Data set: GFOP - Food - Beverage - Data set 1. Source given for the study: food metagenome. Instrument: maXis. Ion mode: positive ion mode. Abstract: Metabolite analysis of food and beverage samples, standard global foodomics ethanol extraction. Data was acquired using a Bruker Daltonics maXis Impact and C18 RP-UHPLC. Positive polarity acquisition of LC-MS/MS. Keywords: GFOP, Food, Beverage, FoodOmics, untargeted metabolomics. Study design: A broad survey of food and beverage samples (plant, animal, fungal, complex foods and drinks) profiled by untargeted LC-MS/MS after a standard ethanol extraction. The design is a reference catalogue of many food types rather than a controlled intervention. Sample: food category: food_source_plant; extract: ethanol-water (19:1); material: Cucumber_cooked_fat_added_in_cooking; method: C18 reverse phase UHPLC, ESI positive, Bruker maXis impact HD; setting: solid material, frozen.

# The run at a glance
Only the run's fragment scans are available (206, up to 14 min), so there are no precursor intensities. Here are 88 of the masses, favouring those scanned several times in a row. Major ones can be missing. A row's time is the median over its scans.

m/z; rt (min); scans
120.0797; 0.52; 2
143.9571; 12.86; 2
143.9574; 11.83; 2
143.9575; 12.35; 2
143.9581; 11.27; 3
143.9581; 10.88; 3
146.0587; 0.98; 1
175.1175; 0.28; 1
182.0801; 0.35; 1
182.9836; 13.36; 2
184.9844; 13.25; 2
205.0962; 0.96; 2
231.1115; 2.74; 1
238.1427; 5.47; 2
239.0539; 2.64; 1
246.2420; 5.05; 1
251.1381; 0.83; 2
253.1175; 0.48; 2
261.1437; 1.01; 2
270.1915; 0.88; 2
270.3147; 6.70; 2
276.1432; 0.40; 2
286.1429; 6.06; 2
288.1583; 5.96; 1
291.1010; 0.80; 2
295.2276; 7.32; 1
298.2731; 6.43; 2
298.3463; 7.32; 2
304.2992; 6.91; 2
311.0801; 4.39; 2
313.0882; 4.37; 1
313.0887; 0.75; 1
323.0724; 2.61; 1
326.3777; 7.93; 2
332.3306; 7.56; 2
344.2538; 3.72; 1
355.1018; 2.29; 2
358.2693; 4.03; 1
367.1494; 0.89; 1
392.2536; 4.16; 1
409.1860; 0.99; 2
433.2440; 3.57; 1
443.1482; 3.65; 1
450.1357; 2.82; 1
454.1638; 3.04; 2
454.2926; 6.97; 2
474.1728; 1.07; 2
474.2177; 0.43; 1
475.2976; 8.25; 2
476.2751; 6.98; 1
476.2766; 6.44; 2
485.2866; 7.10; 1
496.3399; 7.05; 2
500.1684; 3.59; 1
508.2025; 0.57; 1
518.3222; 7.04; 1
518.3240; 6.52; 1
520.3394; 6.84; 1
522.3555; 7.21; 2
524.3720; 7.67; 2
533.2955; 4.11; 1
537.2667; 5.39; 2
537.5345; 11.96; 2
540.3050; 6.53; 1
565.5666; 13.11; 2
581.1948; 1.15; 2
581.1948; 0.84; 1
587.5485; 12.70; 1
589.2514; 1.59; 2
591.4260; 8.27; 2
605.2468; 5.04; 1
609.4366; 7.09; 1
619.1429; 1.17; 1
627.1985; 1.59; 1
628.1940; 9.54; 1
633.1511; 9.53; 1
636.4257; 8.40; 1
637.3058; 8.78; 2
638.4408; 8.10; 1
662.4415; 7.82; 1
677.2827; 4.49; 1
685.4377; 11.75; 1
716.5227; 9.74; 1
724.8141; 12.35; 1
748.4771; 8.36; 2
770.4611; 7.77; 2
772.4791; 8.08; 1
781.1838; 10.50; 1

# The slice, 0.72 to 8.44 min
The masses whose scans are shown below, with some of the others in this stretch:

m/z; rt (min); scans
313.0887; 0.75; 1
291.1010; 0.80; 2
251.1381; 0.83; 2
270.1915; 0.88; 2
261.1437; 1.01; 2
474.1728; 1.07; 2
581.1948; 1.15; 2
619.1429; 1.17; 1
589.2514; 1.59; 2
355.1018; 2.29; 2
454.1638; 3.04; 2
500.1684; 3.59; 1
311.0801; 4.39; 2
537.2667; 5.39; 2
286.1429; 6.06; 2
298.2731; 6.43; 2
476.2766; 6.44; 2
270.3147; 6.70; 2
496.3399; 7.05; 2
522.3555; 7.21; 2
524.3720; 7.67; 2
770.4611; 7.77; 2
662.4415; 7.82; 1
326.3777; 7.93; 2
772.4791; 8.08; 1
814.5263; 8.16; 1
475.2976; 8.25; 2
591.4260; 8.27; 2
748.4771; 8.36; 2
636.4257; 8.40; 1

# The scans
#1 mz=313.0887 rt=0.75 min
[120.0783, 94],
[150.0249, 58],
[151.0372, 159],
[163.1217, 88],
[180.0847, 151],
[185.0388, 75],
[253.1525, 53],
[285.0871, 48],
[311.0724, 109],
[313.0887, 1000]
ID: Neutral losses: C6H10O5 to 151.0372. Ion formula C12H18NaO8+; adduct and structure open. A better scan would help confirm this.

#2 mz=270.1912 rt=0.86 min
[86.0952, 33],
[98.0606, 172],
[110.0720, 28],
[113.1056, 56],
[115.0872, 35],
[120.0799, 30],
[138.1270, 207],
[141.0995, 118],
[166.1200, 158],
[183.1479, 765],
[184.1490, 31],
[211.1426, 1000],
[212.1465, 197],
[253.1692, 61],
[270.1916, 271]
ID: [M+H]+ of C12H23N5O2; a weak lead is cyclo(L-Leu-Arg), CC(C)CC1NC(=O)C(CCCNC(=N)N)NC1=O or something close to it.
Structure candidates for C12H23N5O2 [M+H]+, most likely first: cyclo(L-Leu-Arg), CC(C)CC1NC(=O)C(CCCNC(=N)N)NC1=O (36%); CCC(C)C1NC(=O)C(CCCNC(=N)N)NC1=O (in silico) (8%); none of these (56%)

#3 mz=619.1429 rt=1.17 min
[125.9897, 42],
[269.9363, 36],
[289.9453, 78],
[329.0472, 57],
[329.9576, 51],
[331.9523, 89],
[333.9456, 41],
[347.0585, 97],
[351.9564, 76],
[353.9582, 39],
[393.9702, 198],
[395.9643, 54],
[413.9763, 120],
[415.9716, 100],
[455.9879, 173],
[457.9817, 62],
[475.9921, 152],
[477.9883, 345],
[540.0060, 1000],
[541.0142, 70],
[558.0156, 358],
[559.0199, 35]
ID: Ion formula probably C22H36KN4O10S2+. Another ion of the same compound would help confirm this. Some main peaks are unassigned, so the spectrum may be mixed.

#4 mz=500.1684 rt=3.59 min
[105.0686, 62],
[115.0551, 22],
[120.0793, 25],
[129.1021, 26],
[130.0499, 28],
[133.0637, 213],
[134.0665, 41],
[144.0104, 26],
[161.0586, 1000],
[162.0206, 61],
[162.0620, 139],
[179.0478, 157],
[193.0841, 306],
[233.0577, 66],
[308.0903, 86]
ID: [M+H]+ of C21H29N3O9S; a weak lead is S-sinapylglutathione, COc1cc(C=CCSCC(NC(=O)CCC(N)C(=O)O)C(=O)NCC(=O)O)cc(OC)c1O or something close to it.
Structure candidates for C21H29N3O9S [M+H]+, most likely first: S-sinapylglutathione, COc1cc(C=CCSCC(NC(=O)CCC(N)C(=O)O)C(=O)NCC(=O)O)cc(OC)c1O (43%); sinapyl-glutathione, COc1cc(C=CCNC(CCC(=O)NC(CS)C(=O)NCC(=O)O)C(=O)O)cc(OC)c1O (6%); none of these (51%)

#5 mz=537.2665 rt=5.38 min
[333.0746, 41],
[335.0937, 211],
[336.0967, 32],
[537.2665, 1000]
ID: Ion formula probably C28H41O10+. Another ion of the same compound would help confirm this.

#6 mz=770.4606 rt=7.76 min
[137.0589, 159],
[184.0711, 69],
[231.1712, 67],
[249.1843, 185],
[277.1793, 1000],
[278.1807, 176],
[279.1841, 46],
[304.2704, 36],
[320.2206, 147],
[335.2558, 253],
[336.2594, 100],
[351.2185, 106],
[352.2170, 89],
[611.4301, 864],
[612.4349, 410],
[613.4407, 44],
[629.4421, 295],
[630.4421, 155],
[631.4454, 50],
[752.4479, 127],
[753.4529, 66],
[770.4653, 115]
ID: Neutral losses: H2O to 752.4479, C2H8NO4P to 629.4421.

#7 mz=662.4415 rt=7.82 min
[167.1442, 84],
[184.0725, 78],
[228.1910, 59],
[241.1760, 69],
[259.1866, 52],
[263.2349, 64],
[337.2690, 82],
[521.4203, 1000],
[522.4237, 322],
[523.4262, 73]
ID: Neutral losses: C2H8NO4P to 521.4203. Ion formula probably C34H65NO9P+.

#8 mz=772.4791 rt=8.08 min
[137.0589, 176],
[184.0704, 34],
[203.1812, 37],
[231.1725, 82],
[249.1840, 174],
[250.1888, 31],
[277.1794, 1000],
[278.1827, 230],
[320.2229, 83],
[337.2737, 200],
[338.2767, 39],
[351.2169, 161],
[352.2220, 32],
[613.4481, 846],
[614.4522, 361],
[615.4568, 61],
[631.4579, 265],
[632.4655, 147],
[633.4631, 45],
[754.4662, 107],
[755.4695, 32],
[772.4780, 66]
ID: Neutral losses: H2O to 754.4662, C2H8NO4P to 631.4579. A weak lead: PS 34:4;O, C40H70NO11P, [M+H]+. A better scan would help confirm this.

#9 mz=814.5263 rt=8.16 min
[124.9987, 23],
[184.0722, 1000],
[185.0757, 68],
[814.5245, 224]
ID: Ion formula probably C43H77NO11P+.

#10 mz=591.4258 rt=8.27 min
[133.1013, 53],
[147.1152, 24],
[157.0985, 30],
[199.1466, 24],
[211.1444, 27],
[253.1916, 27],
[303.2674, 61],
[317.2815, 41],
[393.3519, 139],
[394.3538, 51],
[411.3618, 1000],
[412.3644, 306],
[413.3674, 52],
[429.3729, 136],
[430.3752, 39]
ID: Neutral losses: C6H10O5 to 429.3729, C6H12O6 to 411.3618. [M+H]+ of C35H58O7; a weak lead is CCC(CCC(C)C1CCC2C3C(=O)C=C4CC(OC5OC(CO)C(O)C(O)C5O)CCC4(C)C3CCC12C)C(C)C or something close to it.

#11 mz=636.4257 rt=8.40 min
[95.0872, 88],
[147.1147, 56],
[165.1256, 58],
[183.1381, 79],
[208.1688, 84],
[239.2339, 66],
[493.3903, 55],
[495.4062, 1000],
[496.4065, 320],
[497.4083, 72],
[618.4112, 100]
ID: Neutral losses: H2O to 618.4112, C2H8NO4P to 495.4062. Ion formula C32H63NO9P+; adduct and structure open.

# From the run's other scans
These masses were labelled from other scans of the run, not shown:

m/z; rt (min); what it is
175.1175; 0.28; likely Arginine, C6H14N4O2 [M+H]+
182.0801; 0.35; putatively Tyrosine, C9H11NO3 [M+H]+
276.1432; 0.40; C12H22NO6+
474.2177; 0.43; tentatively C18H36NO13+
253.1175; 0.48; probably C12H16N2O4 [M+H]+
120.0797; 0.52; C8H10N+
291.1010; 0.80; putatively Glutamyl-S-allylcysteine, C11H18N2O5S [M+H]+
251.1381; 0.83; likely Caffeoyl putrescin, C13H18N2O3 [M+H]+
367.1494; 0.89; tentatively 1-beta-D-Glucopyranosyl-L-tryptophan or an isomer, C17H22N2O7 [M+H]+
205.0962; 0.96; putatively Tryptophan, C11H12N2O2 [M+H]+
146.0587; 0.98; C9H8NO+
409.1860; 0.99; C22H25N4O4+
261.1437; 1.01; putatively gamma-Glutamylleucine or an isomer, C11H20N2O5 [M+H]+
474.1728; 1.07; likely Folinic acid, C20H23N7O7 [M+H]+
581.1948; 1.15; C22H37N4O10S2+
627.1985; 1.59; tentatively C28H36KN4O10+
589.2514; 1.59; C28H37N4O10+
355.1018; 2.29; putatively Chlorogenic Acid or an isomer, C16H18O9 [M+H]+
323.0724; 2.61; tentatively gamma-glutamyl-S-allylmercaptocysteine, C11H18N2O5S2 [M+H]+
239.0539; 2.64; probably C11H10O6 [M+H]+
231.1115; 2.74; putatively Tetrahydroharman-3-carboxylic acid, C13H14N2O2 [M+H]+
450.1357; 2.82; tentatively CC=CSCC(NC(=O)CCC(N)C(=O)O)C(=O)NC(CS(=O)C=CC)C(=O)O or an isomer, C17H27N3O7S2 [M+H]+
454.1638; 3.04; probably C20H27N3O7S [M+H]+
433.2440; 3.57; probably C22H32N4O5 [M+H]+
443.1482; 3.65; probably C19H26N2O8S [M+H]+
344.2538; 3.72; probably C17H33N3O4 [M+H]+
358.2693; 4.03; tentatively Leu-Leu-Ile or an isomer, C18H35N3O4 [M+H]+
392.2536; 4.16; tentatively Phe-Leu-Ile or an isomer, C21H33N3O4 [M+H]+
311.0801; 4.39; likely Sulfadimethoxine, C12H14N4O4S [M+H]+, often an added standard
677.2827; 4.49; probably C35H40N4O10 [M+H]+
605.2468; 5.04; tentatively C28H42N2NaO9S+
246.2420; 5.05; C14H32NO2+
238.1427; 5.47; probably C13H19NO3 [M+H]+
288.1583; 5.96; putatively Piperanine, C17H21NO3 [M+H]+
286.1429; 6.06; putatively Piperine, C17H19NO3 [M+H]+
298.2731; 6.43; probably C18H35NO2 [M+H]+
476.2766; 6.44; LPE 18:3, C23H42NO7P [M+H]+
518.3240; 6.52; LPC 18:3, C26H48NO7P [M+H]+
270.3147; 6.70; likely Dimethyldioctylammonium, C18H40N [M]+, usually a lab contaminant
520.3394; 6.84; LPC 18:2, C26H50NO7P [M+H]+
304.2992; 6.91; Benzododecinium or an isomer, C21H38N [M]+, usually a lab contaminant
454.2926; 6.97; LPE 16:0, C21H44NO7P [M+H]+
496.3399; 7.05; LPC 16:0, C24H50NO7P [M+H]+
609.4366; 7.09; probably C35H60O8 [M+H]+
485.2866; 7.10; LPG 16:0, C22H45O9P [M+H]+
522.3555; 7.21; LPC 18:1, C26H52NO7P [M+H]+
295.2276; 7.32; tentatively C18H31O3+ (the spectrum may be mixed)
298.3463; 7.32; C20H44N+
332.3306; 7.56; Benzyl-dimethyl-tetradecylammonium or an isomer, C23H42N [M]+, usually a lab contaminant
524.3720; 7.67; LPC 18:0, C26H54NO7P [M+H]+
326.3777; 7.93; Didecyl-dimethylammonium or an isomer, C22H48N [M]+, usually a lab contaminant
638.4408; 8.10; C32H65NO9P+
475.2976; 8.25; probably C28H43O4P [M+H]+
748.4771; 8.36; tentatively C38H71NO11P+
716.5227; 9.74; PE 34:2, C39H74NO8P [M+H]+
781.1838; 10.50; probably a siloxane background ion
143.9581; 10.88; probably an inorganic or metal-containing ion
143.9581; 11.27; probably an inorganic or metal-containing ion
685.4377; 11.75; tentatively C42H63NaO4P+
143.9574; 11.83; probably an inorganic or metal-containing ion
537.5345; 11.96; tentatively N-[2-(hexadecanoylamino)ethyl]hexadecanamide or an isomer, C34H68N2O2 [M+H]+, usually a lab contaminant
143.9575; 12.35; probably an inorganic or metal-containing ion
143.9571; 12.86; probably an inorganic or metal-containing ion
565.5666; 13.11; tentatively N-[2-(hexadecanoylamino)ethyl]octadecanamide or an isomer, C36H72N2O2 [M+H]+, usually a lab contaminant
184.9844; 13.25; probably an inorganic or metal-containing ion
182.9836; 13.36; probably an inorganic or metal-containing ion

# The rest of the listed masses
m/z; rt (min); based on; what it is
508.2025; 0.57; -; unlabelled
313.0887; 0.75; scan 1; probably C12H18NaO8+
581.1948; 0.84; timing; probably [2M+H]+ of the molecule that gives 291.1010 (putatively Glutamyl-S-allylcysteine)
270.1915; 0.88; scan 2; tentatively cyclo(L-Leu-Arg) or an isomer, C12H23N5O2 [M+H]+
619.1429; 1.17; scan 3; tentatively C22H36KN4O10S2+ (the spectrum may be mixed)
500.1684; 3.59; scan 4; tentatively S-sinapylglutathione or an isomer, C21H29N3O9S [M+H]+
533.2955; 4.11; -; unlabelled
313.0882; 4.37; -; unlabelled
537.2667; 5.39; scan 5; tentatively C28H41O10+
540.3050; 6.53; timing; probably [M+Na]+ of the molecule that gives 518.3240 (LPC 18:3)
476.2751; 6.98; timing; probably [M+Na]+ of the molecule that gives 454.2926 (LPE 16:0)
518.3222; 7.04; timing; probably [M+Na]+ of the molecule that gives 496.3399 (LPC 16:0)
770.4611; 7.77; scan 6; unlabelled
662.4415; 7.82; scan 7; tentatively C34H65NO9P+
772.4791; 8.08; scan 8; tentatively PS 34:4;O, C40H70NO11P [M+H]+
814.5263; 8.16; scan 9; tentatively C43H77NO11P+
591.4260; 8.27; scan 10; tentatively CCC(CCC(C)C1CCC2C3C(=O)C=C4CC(OC5OC(CO)C(O)C(O)C5O)CCC4(C)C3CCC12C)C(C)C or an isomer, C35H58O7 [M+H]+
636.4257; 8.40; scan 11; probably C32H63NO9P+
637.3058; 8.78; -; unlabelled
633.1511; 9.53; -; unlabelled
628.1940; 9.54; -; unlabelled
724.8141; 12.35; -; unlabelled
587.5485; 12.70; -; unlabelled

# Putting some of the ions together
- At 0.80 min, 2 masses probably come from one molecule, putatively Glutamyl-S-allylcysteine (C11H18N2O5S): 291.1010 [M+H]+ and 581.1948 [2M+H]+.
- At 6.52 min, 2 masses probably come from one molecule, LPC 18:3 (C26H48NO7P): 518.3240 [M+H]+ and 540.3050 [M+Na]+.
- At 6.97 min, 2 masses probably come from one molecule, LPE 16:0 (C21H44NO7P): 454.2926 [M+H]+ and 476.2751 [M+Na]+.
- At 7.05 min, 2 masses probably come from one molecule, LPC 16:0 (C24H50NO7P): 496.3399 [M+H]+ and 518.3222 [M+Na]+.